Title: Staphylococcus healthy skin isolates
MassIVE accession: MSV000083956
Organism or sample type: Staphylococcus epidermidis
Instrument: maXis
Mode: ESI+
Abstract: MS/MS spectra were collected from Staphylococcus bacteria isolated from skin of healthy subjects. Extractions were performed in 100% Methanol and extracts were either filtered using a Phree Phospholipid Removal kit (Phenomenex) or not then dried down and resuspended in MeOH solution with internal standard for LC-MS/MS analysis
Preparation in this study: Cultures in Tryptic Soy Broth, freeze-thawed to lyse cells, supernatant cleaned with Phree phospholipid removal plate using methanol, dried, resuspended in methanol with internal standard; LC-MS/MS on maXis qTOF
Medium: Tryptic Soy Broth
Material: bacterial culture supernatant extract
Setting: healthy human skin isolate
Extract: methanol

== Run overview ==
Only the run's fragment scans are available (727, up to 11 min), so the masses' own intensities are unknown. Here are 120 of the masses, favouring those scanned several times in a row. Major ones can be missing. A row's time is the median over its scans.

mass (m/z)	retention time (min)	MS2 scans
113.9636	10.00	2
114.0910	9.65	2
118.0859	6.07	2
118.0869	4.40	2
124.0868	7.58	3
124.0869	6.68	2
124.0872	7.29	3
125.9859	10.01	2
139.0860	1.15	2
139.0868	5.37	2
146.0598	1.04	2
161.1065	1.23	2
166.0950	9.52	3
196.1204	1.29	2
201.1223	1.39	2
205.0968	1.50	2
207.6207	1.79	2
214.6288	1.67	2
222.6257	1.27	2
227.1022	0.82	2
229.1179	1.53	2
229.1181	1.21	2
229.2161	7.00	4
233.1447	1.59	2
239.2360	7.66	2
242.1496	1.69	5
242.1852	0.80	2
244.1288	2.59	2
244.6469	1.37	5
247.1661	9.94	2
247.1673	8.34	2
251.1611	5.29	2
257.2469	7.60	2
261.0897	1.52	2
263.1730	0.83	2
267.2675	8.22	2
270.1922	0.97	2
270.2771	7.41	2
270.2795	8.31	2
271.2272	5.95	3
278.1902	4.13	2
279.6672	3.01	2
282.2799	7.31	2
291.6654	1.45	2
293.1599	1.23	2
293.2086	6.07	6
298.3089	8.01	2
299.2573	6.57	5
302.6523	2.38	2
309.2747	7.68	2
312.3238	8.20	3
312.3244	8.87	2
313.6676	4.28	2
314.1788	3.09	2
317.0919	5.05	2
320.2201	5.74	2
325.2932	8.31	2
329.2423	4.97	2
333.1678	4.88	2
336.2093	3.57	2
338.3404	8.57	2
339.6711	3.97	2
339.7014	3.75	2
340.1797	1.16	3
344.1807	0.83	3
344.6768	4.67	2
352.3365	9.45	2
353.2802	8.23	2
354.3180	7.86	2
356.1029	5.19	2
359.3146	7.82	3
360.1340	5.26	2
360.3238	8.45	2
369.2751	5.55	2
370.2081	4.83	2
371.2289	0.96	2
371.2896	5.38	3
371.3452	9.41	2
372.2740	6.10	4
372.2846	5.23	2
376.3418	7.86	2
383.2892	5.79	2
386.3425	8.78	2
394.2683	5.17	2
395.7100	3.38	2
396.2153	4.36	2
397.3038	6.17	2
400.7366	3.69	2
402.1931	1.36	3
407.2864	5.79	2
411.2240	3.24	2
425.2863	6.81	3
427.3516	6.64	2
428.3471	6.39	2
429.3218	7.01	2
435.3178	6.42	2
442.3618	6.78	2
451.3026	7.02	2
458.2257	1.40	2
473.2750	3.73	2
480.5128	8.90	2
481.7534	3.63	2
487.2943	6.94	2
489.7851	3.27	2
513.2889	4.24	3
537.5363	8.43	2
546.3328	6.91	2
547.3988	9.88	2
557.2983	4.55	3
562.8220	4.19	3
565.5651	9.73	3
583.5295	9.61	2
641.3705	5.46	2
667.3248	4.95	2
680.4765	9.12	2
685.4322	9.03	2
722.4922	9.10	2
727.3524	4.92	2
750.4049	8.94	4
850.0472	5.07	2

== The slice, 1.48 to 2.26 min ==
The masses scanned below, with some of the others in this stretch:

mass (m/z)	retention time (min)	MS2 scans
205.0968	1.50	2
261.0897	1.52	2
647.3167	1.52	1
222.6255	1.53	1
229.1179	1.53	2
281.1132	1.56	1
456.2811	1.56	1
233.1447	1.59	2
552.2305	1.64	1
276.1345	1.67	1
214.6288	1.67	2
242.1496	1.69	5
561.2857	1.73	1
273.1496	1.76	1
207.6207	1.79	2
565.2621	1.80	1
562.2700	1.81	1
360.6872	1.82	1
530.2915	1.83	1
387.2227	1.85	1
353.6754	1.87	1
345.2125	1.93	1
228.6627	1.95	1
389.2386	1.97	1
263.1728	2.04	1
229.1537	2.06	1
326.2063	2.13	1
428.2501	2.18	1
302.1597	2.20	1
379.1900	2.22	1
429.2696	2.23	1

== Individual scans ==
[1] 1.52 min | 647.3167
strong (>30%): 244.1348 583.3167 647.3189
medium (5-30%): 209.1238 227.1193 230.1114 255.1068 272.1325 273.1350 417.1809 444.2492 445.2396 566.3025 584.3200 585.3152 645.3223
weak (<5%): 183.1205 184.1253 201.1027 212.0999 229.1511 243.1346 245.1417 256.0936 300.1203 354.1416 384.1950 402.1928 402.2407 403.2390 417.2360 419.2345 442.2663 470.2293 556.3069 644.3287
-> Ion formula probably C26H47N8O9S+. This scan alone may not settle the call. Confidence 0.69.
Assigned peaks:
647.3189 C26H47N8O9S+ (precursor)
585.3152 C25H45N8O6S+ (loss of CH2O3)
201.1027 C12H13N2O+

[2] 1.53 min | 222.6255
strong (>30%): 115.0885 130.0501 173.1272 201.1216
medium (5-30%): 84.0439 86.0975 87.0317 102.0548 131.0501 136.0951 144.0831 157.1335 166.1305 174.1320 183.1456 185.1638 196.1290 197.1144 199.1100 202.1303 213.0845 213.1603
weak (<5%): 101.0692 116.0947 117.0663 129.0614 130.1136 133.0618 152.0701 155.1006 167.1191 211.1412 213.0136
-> Unassigned.

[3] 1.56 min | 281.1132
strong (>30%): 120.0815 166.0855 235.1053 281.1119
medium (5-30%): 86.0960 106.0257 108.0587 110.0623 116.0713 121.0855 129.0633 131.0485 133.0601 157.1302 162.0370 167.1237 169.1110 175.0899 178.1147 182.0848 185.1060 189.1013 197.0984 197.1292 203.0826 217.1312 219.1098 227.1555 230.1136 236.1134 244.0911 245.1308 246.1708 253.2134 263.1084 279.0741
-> Tentatively Asp-Phe, NC(CC(=O)O)C(=O)NC(Cc1ccccc1)C(=O)O or a related isomer (C13H16N2O5, [M+H]+). Confidence 0.58. Class: Carboxylic acids and derivatives.
Assigned peaks:
281.1119 C13H17N2O5+ (precursor)
235.1053 C12H15N2O3+ (loss of CH2O2)
203.0826 C11H11N2O2+ (loss of C2H6O3)
197.1292 C10H17N2O2+ (loss of C3O3)
189.1013 C11H13N2O+ (loss of C2H4O4)
185.1060 C12H13N2+ (loss of CH4O5)
166.0855 C9H12NO2+
133.0601 C4H9N2O3+
131.0485 C9H7O+
120.0815 C8H10N+
116.0713 C5H10NO2+
86.0960 C5H12N+

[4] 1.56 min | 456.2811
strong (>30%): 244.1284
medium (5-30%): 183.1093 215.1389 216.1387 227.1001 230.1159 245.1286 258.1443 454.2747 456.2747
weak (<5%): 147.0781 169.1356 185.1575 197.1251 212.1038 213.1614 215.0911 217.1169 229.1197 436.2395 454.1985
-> Ion formula probably C21H38N5O6+. Confidence 0.81.
Assigned peaks:
258.1443 C11H20N3O4+
245.1286 C14H17N2O2+
244.1284 C10H18N3O4+
216.1387 C14H18NO+
215.1389 C10H19N2O3+
212.1038 C9H14N3O3+
197.1251 C5H17N4O4+
183.1093 C4H15N4O4+
Ranked candidates for C21H37N5O6 [M+H]+:
CCC(C)C(N)C(=O)NC(C(=O)N1CCCC1C(=O)NC(CCC(N)=O)C(=O)O)C(C)C (in silico): 0.06
CC(C)CC(N)C(=O)NC(C(=O)N1CCCC1C(=O)NC(CCC(N)=O)C(=O)O)C(C)C (in silico): 0.04
not listed: 0.90

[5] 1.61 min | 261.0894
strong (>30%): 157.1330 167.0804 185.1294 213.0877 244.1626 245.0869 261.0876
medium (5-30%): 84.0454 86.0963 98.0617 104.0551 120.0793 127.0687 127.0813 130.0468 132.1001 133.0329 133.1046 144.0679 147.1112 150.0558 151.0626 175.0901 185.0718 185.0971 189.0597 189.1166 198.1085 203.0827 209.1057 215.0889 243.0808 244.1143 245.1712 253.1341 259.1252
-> Tentatively PyroGlu-Met, CSCCC(NC(=O)C1CCC(=O)N1)C(=O)O or a related isomer (C10H16N2O4S, [M+H]+). Confidence 0.65.
Assigned peaks:
261.0876 C10H17N2O4S+ (precursor)
243.0808 C10H15N2O3S+ (loss of H2O)
213.0877 C9H13N2O4+ (loss of CH4S)
203.0827 C8H15N2O2S+ (loss of C2H2O2)
189.0597 C8H13O3S+ (loss of C2H4N2O)
185.1294 C9H17N2O2+ (loss of CO2S)
175.0901 C7H15N2OS+ (loss of C3H2O3)
167.0804 C8H11N2O2+ (loss of C2H6O2S)
157.1330 C8H17N2O+
150.0558 C8H8NO2+
147.1112 C6H15N2O2+
133.0329 C5H9O2S+
132.1001 C6H14NO2+
120.0793 C8H10N+
98.0617 C5H8NO+
86.0963 C5H12N+
84.0454 C4H6NO+
Ranked candidates for C10H16N2O4S [M+H]+:
PyroGlu-Met, CSCCC(NC(=O)C1CCC(=O)N1)C(=O)O: 0.35
CSCCC(NC(=O)C1CC(=O)CN1)C(=O)O (in silico): 0.03
not listed: 0.62

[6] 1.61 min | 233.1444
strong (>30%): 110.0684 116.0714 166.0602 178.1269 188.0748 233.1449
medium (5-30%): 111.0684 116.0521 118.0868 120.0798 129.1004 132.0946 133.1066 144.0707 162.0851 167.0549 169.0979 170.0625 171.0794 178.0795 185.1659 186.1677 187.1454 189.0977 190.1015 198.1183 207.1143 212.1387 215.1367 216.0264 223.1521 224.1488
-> No annotation.

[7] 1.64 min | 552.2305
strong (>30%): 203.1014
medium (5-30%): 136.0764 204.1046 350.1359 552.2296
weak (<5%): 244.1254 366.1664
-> Tentatively CC(NC(=O)C(N)CC(=O)O)C(=O)NC(Cc1ccc(O)cc1)C(=O)N1CCCC1C(=O)NC(CO)C(=O)O or a related isomer (C24H33N5O10, [M+H]+). Confidence 0.52. Class: Polypeptides.
Assigned peaks:
552.2296 C24H34N5O10+ (precursor)
244.1254 C5H18N5O6+
203.1014 C8H15N2O4+
136.0764 C8H10NO+

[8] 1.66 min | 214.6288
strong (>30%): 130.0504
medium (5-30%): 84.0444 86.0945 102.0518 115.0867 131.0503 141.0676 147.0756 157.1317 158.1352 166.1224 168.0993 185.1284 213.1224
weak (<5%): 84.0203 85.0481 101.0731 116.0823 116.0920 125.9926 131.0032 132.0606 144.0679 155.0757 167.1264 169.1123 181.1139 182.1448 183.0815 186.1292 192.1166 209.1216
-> Unassigned.

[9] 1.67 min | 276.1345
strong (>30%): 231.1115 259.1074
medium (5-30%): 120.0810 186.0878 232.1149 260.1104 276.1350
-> Tentatively Cyclo(S-Phe-S-Gln), NC(=O)CCC1NC(=O)C(Cc2ccccc2)NC1=O or a related isomer (C14H17N3O3, [M+H]+). Confidence 0.63. Class: Carboxylic acids and derivatives.
Assigned peaks:
276.1350 C14H18N3O3+ (precursor)
259.1074 C14H15N2O3+ (loss of NH3)
231.1115 C13H15N2O2+ (loss of CH3NO)
186.0878 C7H12N3O3+ (loss of C7H6)
120.0810 C8H10N+

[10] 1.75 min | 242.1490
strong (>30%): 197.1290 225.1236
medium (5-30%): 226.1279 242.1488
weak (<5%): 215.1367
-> [M+H]+ of C11H19N3O3; probably CC(C)CC1NC(=O)C(CCC(N)=O)NC1=O or a near isomer. Confidence 0.70. Class: Carboxylic acids and derivatives.
Assigned peaks:
242.1488 C11H20N3O3+ (precursor)
225.1236 C11H17N2O3+ (loss of NH3)
215.1367 C10H19N2O3+ (loss of HCN)
197.1290 C10H17N2O2+ (loss of CH3NO)

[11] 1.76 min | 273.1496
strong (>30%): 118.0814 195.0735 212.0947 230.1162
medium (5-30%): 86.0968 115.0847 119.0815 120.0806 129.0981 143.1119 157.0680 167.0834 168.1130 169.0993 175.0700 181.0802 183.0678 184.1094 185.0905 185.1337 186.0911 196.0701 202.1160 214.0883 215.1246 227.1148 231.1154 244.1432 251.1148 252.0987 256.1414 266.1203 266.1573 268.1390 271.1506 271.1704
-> Low-mass fragments fit 115.0847 C5H11N2O+, 86.0968 C5H12N+.

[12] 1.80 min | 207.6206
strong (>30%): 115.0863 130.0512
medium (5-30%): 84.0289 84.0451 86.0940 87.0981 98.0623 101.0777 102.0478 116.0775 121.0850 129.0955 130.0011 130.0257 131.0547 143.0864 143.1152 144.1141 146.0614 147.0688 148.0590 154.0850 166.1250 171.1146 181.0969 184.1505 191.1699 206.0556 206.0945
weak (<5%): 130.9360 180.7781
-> Unassigned.

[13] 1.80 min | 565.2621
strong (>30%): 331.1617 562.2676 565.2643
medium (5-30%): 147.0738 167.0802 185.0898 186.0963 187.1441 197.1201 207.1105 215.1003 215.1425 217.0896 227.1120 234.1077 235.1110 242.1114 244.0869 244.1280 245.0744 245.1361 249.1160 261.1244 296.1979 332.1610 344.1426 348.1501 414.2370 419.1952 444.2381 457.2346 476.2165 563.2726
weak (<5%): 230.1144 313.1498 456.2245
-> Ion C25H37N6O9+, likely [M+H]+ of C25H36N6O9; structure open. Confidence 0.92. Class: Polypeptides.
Assigned peaks:
565.2643 C25H37N6O9+ (precursor)
476.2165 C22H30N5O7+ (loss of C3H7NO2)
457.2346 C19H33N6O7+
348.1501 C12H22N5O7+
249.1160 C15H13N4+
244.1280 C10H18N3O4+
234.1077 C8H16N3O5+
230.1144 C9H16N3O4+
215.1425 C15H19O+
187.1441 C9H19N2O2+
186.0963 C6H12N5O2+
167.0802 C8H11N2O2+

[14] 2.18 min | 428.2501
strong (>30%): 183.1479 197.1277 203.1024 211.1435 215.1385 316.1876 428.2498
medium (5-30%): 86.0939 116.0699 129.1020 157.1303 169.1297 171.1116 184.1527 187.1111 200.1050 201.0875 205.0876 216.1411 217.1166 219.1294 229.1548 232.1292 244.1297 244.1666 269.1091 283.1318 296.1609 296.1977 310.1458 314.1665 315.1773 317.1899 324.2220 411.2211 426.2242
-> Ion formula probably C19H34N5O6+. This scan alone may not settle the call. Confidence 0.73.
Assigned peaks:
428.2498 C19H34N5O6+ (precursor)
411.2211 C19H31N4O6+ (loss of NH3)
324.2220 C12H30N5O5+
316.1876 C14H26N3O5+
315.1773 C16H27O6+
296.1977 C15H26N3O3+
296.1609 C14H22N3O4+
244.1297 C10H18N3O4+
232.1292 C9H18N3O4+
229.1548 C11H21N2O3+
215.1385 C10H19N2O3+
211.1435 C11H19N2O2+
203.1024 C8H15N2O4+
201.0875 C8H13N2O4+
197.1277 C10H17N2O2+
187.1111 C13H15O+
183.1479 C10H19N2O+
171.1116 C8H15N2O2+
129.1020 C6H13N2O+
116.0699 C5H10NO2+

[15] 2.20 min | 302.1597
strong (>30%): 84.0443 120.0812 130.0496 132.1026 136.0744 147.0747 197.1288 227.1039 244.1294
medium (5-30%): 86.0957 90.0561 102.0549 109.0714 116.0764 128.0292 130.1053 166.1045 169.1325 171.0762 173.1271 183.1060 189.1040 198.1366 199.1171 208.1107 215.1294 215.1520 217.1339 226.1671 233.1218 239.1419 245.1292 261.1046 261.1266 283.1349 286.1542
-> Low-mass fragments fit 102.0549 C4H8NO2+, 90.0561 C3H8NO2+, 86.0957 C5H12N+.

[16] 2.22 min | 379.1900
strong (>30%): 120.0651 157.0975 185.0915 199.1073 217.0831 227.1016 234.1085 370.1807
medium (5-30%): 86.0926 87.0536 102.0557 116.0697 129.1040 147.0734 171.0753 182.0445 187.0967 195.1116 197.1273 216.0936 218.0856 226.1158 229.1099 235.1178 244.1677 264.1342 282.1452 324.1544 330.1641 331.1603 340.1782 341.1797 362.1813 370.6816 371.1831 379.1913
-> Low-mass fragments fit 120.0651 C4H10NO3+, 116.0697 C5H10NO2+, 102.0557 C4H8NO2+, 87.0536 C3H7N2O+.

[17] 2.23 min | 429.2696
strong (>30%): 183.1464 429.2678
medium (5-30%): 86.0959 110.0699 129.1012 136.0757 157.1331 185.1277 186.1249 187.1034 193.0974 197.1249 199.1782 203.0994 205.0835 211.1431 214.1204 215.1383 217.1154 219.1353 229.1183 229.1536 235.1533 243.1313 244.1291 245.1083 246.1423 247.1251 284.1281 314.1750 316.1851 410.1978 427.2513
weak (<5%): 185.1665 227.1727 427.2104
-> Ion C20H37N4O6+, likely [M+H]+ of C20H36N4O6; structure open. Confidence 0.90. Class: Polypeptides. This scan alone may not settle the call.
Assigned peaks:
429.2678 C20H37N4O6+ (precursor)
316.1851 C14H26N3O5+
314.1750 C19H24NO3+
246.1423 C10H20N3O4+
244.1291 C10H18N3O4+
229.1536 C11H21N2O3+
229.1183 C10H17N2O4+
227.1727 C12H23N2O2+
217.1154 C9H17N2O4+
215.1383 C10H19N2O3+
211.1431 C11H19N2O2+
199.1782 C11H23N2O+
197.1249 C5H17N4O4+
193.0974 C10H13N2O2+
185.1665 C10H21N2O+
185.1277 C9H17N2O2+
157.1331 C8H17N2O+
136.0757 C8H10NO+
129.1012 C6H13N2O+
110.0699 C5H8N3+
86.0959 C5H12N+

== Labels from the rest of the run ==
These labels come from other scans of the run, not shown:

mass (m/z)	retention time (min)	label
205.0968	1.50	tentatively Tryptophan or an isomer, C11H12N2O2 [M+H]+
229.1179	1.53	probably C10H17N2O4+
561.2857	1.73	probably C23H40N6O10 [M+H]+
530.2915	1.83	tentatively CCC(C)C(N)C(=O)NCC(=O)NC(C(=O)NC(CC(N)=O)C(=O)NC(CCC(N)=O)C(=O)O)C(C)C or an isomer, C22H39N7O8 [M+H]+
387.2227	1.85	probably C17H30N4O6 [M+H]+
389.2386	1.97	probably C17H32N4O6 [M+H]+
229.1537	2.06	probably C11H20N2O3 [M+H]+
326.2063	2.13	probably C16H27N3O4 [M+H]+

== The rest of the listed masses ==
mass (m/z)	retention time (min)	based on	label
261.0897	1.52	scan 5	tentatively PyroGlu-Met or an isomer, C10H16N2O4S [M+H]+
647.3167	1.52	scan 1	tentatively C26H47N8O9S+
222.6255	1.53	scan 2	not assigned
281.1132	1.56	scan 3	tentatively Asp-Phe or an isomer, C13H16N2O5 [M+H]+
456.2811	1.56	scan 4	tentatively C21H38N5O6+
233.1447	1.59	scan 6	not assigned
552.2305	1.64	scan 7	tentatively CC(NC(=O)C(N)CC(=O)O)C(=O)NC(Cc1ccc(O)cc1)C(=O)N1CCCC1C(=O)NC(CO)C(=O)O or an isomer, C24H33N5O10 [M+H]+
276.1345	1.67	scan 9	tentatively Cyclo(S-Phe-S-Gln) or an isomer, C14H17N3O3 [M+H]+
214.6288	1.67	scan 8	not assigned
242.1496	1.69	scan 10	likely CC(C)CC1NC(=O)C(CCC(N)=O)NC1=O or an isomer, C11H19N3O3 [M+H]+
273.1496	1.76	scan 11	not assigned
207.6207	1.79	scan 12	not assigned
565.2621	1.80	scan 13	probably C25H36N6O9 [M+H]+
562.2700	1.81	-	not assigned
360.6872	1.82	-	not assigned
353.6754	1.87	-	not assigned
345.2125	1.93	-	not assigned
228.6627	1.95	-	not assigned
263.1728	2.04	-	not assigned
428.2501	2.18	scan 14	tentatively C19H34N5O6+
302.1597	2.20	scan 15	not assigned
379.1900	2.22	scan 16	not assigned
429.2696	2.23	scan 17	probably C20H36N4O6 [M+H]+